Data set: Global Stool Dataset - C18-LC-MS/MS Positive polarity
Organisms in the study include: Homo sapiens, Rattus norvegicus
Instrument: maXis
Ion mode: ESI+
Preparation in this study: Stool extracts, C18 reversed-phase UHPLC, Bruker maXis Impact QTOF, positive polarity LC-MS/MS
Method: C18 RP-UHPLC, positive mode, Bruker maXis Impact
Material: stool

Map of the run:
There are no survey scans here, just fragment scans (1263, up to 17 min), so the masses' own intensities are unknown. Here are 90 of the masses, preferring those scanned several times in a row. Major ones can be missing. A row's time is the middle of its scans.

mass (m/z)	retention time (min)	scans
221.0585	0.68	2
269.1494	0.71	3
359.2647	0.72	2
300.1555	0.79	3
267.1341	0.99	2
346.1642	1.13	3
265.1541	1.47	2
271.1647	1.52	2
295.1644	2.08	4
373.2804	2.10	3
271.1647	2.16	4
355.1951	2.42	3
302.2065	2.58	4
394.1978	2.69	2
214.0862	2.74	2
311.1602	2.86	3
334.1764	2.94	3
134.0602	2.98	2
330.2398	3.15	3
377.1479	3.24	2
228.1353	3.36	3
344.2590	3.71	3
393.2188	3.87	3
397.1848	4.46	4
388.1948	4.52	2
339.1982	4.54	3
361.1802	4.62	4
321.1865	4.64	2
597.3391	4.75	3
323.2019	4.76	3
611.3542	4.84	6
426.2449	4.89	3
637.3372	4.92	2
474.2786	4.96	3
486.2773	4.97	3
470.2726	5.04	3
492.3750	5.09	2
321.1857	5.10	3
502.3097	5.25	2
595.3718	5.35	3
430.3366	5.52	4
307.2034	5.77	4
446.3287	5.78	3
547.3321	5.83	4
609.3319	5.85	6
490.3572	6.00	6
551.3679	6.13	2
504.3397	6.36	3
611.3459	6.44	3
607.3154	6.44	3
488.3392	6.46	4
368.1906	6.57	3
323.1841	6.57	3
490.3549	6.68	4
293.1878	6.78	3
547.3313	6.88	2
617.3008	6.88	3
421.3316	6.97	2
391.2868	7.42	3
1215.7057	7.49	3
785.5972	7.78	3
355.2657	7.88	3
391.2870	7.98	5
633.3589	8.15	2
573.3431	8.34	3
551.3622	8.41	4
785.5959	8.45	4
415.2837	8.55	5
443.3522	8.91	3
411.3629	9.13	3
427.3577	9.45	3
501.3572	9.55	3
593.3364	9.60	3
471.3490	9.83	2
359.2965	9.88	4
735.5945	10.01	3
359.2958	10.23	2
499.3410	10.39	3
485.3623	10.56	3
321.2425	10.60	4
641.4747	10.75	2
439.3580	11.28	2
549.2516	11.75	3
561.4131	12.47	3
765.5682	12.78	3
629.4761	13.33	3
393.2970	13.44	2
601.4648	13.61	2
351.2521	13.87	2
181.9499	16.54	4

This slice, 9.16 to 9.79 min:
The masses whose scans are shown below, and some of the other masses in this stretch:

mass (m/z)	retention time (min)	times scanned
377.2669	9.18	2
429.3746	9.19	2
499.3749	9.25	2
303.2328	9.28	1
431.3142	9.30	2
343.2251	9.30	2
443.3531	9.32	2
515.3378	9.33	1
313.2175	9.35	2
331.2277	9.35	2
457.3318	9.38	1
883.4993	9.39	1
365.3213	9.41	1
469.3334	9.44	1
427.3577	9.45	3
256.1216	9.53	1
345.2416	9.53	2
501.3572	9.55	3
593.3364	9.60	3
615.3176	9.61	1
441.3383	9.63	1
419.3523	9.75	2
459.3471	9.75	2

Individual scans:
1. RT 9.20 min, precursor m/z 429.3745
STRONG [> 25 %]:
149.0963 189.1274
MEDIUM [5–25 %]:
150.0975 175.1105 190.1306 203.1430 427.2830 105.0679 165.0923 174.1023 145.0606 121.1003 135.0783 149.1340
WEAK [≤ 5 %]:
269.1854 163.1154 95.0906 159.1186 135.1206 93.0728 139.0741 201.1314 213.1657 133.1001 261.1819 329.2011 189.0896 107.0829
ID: Composition C29H49O2+; not identified further. (p = 0.92).
Peak assignments: m/z 213.1657 C16H21+; m/z 203.1430 C14H19O+; m/z 189.1274 C13H17O+; m/z 165.0923 C10H13O2+; m/z 149.0963 C10H13O+

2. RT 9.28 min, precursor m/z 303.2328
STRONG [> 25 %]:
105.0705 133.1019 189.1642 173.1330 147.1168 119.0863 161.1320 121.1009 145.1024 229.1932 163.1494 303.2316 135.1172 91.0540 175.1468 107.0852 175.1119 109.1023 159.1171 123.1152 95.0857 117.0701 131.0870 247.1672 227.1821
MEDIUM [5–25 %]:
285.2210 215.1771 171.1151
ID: Composition C20H31O2+; not identified further. (p = 0.99).
Peak assignments: m/z 303.2316 C20H31O2+ (precursor); m/z 285.2210 C20H29O+ (H2O lost); m/z 189.1642 C14H21+ (C6H10O2 lost); m/z 175.1119 C12H15O+ (C8H16O lost); m/z 173.1330 C13H17+ (C7H14O2 lost); m/z 163.1494 C12H19+ (C8H12O2 lost); m/z 161.1320 C12H17+ (C8H14O2 lost); m/z 159.1171 C12H15+ (C8H16O2 lost); m/z 147.1168 C11H15+ (C9H16O2 lost); m/z 145.1024 C11H13+ (C9H18O2 lost); m/z 135.1172 C10H15+ (C10H16O2 lost); m/z 133.1019 C10H13+ (C10H18O2 lost); m/z 121.1009 C9H13+ (C11H18O2 lost); m/z 119.0863 C9H11+ (C11H20O2 lost); m/z 117.0701 C9H9+ (C11H22O2 lost); m/z 109.1023 C8H13+ (C12H18O2 lost); m/z 107.0852 C8H11+ (C12H20O2 lost); m/z 105.0705 C8H9+ (C12H22O2 lost); m/z 95.0857 C7H11+; m/z 91.0540 C7H7+

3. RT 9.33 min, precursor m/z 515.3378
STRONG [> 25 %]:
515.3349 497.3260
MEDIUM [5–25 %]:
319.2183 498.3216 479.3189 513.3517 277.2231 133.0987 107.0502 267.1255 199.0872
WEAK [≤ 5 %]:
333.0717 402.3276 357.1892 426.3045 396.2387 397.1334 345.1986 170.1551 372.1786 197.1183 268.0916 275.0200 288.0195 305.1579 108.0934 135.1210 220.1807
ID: Best ion formula, uncertain: C29H48NaO6+. A better scan would help confirm this.

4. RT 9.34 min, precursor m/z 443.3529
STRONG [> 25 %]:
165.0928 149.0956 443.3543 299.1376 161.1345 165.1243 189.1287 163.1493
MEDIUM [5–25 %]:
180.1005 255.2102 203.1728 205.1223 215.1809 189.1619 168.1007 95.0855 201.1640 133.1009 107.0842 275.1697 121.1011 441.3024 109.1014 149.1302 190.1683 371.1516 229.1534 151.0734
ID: Best ion formula, uncertain: C29H47O3+. Much of the strong signal is not assigned to this ion.

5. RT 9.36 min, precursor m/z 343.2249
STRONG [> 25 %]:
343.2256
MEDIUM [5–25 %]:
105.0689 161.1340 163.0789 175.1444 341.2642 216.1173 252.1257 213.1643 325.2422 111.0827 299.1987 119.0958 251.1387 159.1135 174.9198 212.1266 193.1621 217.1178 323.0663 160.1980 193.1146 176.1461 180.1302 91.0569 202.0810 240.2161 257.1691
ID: Composition C20H32NaO3+; not identified further. This ion alone may not settle the call.

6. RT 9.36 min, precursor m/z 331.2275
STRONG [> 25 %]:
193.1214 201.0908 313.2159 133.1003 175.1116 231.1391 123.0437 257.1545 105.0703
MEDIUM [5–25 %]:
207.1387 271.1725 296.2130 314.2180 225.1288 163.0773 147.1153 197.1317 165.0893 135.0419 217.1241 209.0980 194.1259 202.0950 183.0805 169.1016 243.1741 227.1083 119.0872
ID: Composition C21H31O3+; not identified further.

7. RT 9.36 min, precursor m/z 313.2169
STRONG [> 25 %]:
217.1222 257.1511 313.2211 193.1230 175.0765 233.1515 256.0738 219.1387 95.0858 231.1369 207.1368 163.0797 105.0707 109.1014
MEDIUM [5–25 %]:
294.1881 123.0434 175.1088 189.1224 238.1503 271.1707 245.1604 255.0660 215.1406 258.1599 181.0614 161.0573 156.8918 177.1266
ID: Best ion formula, uncertain: C21H29O2+.

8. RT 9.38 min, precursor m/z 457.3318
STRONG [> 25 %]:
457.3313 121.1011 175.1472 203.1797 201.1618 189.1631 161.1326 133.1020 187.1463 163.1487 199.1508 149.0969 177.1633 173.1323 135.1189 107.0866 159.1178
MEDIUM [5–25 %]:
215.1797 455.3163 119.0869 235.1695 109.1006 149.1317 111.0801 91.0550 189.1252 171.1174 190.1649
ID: C29H45O4+; most likely C29H44O4 as [M+H]+. No structure assigned. A better scan would help confirm this. (p = 0.74).
Structure candidates for C29H44O4 [M+H]+, most likely first: CC1C(O)CCC2(C)C1CCC1(C)C2C(=O)C=C2C3CC(C)(C(=O)O)CCC3(C)CCC21C (37%); CC12CCC(C(=O)O)CC1C1=CC(=O)C3C4(C)CCC(O)C(C)(C)C4CCC3(C)C1(C)CC2 (12%); CC1(C(=O)O)CCC2(C)CCC3(C)C(=CC(=O)C4C3CCC3C(C)(C)C(O)CCC43C)C2C1 (7%); CC1(C(=O)O)CCC2(C)CCC3C(=CC(=O)C4C3(C)CCC3C(C)(C)C(O)CCC34C)C2C1 (5%); none of these (39%)
Peak assignments: m/z 457.3313 C29H45O4+ (precursor); m/z 235.1695 C15H23O2+; m/z 215.1797 C16H23+; m/z 203.1797 C15H23+; m/z 189.1631 C14H21+; m/z 177.1633 C13H21+; m/z 173.1323 C13H17+; m/z 171.1174 C13H15+; m/z 163.1487 C12H19+; m/z 161.1326 C12H17+; m/z 159.1178 C12H15+; m/z 149.0969 C10H13O+; m/z 133.1020 C10H13+; m/z 121.1011 C9H13+; m/z 119.0869 C9H11+; m/z 111.0801 C7H11O+; m/z 109.1006 C8H13+; m/z 107.0866 C8H11+; m/z 91.0550 C7H7+

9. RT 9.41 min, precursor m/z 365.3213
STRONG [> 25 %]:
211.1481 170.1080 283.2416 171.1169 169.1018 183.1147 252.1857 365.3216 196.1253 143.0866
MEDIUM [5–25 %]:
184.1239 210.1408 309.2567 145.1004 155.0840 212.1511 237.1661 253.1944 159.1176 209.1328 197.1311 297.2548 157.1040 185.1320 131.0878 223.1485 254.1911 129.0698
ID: Best ion formula, uncertain: C27H41+. (p = 0.75).
Structure candidates, most likely first: Cc1cc2c(c3c1C(C(C)CCCC(C)C)CC3)CCC1CC(O)CCC21C as [M+H-H2O]+ (9%); Cc1c2c(cc3c1CCC1(C)C3CCC1C(C)CCCC(C)C)C=CCC2 as [M+H]+ (5%); none of these (86%)
Peak assignments: m/z 365.3216 C27H41+ (precursor); m/z 309.2567 C23H33+ (C4H8 lost); m/z 283.2416 C21H31+ (C6H10 lost); m/z 253.1944 C19H25+ (C8H16 lost); m/z 223.1485 C17H19+ (C10H22 lost); m/z 211.1481 C16H19+ (C11H22 lost); m/z 210.1408 C16H18+•; m/z 209.1328 C16H17+ (C11H24 lost); m/z 196.1253 C15H16+•; m/z 185.1320 C14H17+ (C13H24 lost); m/z 184.1239 C14H16+•; m/z 171.1169 C13H15+ (C14H26 lost); m/z 169.1018 C13H13+ (C14H28 lost); m/z 159.1176 C12H15+; m/z 143.0866 C11H11+; m/z 129.0698 C10H9+

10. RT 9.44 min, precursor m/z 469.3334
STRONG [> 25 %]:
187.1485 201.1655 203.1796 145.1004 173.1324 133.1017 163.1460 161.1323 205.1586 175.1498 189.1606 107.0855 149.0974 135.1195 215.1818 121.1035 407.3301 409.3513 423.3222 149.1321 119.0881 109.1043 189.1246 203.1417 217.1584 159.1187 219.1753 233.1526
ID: Composition C30H45O4+; not identified further. (p = 0.99).
Peak assignments: m/z 407.3301 C29H43O+ (CH2O3 lost); m/z 219.1753 C15H23O+; m/z 217.1584 C15H21O+; m/z 205.1586 C14H21O+; m/z 203.1796 C15H23+; m/z 201.1655 C15H21+; m/z 187.1485 C14H19+; m/z 175.1498 C13H19+; m/z 173.1324 C13H17+; m/z 161.1323 C12H17+; m/z 149.1321 C11H17+; m/z 149.0974 C10H13O+; m/z 133.1017 C10H13+; m/z 107.0855 C8H11+

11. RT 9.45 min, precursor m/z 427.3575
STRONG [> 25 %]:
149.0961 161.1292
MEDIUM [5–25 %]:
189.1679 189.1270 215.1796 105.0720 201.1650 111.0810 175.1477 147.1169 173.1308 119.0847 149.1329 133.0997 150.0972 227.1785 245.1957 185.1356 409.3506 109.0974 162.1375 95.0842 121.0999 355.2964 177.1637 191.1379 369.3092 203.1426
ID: Best ion formula, uncertain: C29H47O2+. (p = 0.80).
Peak assignments: m/z 227.1785 C17H23+; m/z 215.1796 C16H23+; m/z 203.1426 C14H19O+; m/z 201.1650 C15H21+; m/z 189.1270 C13H17O+; m/z 177.1637 C13H21+; m/z 175.1477 C13H19+; m/z 149.1329 C11H17+; m/z 149.0961 C10H13O+; m/z 147.1169 C11H15+; m/z 111.0810 C7H11O+

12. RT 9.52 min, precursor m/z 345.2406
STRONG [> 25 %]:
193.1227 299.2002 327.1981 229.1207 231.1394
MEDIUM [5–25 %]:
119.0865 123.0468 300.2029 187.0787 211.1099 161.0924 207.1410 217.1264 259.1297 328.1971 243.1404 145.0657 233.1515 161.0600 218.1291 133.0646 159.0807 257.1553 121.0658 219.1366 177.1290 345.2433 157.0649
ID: Small ions: 121.0658 C8H9O+, 119.0865 C9H11+.

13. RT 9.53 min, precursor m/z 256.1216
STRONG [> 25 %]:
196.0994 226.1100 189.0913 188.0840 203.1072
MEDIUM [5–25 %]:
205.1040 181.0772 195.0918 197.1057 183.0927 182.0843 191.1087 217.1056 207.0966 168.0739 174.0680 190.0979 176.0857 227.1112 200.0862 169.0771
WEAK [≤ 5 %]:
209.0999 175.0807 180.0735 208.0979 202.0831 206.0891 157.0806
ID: Neutral losses: CH2O to 226.1100, C2H4O2 to 196.0994.

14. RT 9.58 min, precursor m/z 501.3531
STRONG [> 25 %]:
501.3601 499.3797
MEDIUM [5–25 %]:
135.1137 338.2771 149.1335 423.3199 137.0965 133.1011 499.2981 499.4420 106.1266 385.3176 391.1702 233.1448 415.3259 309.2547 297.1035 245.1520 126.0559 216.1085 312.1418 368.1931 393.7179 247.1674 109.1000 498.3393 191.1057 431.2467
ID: Small ions: 149.1335 C11H17+, 133.1011 C10H13+, 126.0559 C6H8NO2+.

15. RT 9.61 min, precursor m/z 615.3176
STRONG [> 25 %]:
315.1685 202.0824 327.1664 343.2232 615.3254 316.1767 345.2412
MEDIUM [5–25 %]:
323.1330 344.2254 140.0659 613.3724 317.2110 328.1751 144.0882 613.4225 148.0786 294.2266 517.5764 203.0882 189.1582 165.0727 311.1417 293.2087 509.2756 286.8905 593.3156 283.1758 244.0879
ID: C33H44N4NaO6+; most likely C33H44N4O6 as [M+Na]+. No structure assigned. (p = 0.89). Likely class: Tetrapyrroles and derivatives. This ion alone may not settle the call.
Peak assignments: m/z 323.1330 C12H20N4NaO5+; m/z 316.1767 C15H26NO6+; m/z 244.0879 C16H10N3+; m/z 202.0824 C7H12N3O4+

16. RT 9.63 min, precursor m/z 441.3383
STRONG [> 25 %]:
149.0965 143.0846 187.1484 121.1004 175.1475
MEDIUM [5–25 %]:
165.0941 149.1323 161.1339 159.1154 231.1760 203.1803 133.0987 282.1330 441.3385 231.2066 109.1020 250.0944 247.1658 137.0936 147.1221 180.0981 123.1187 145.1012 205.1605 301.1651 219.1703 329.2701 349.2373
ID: Composition C29H45O3+; not identified further.

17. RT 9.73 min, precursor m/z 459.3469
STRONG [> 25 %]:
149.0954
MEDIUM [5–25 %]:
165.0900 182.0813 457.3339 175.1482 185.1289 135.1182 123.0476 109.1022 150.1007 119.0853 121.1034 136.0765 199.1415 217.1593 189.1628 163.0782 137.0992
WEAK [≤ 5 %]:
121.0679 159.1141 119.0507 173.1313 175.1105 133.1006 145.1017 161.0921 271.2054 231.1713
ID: Best ion formula, uncertain: C29H47O4+. A better scan would help confirm this. (p = 0.76).
Peak assignments: m/z 271.2054 C19H27O+ (C10H20O3 lost); m/z 217.1593 C15H21O+; m/z 175.1482 C13H19+; m/z 149.0954 C10H13O+; m/z 145.1017 C11H13+; m/z 135.1182 C10H15+; m/z 133.1006 C10H13+; m/z 119.0853 C9H11+; m/z 109.1022 C8H13+

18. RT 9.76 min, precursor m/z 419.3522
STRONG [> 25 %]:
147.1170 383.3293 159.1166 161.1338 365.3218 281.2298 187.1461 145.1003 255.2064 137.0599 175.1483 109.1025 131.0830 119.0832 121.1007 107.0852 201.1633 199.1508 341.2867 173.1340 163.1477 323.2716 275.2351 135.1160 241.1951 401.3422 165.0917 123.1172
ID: Composition C27H47O3+; not identified further. (p = 1.00). Likely class: Steroids and steroid derivatives.
Peak assignments: m/z 401.3422 C27H45O2+ (H2O lost); m/z 383.3293 C27H43O+ (2 H2O lost); m/z 365.3218 C27H41+ (3 H2O lost); m/z 341.2867 C24H37O+; m/z 201.1633 C15H21+; m/z 175.1483 C13H19+; m/z 173.1340 C13H17+; m/z 165.0917 C10H13O2+; m/z 163.1477 C12H19+; m/z 161.1338 C12H17+; m/z 159.1166 C12H15+; m/z 147.1170 C11H15+; m/z 137.0599 C8H9O2+; m/z 123.1172 C9H15+; m/z 121.1007 C9H13+; m/z 109.1025 C8H13+; m/z 107.0852 C8H11+

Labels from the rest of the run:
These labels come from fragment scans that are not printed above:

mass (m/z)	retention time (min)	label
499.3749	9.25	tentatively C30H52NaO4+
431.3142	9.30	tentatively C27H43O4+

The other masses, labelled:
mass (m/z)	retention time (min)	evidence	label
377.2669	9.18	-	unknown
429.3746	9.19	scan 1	C29H49O2+
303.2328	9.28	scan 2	C20H31O2+
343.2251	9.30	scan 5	probably C20H32NaO3+
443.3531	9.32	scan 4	tentatively C29H47O3+ (the spectrum may be mixed)
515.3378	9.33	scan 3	tentatively C29H48NaO6+
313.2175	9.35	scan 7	tentatively C21H29O2+
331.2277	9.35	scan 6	probably C21H31O3+
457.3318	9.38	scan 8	probably C29H44O4 [M+H]+
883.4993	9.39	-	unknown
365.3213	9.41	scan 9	tentatively C27H41+
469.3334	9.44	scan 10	C30H45O4+
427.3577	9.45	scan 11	tentatively C29H47O2+
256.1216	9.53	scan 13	unknown
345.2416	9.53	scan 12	unknown
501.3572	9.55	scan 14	unknown
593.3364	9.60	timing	probably [M+H]+ of the molecule that gives 615.3176 (C33H44N4O6)
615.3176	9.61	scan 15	probably C33H44N4O6 [M+Na]+
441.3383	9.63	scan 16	probably C29H45O3+
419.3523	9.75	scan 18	C27H47O3+
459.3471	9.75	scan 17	tentatively C29H47O4+

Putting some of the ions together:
- At 9.61 min, 2 masses probably come from one molecule, C33H44N4O6: 615.3176 [M+Na]+ and 593.3364 [M+H]+.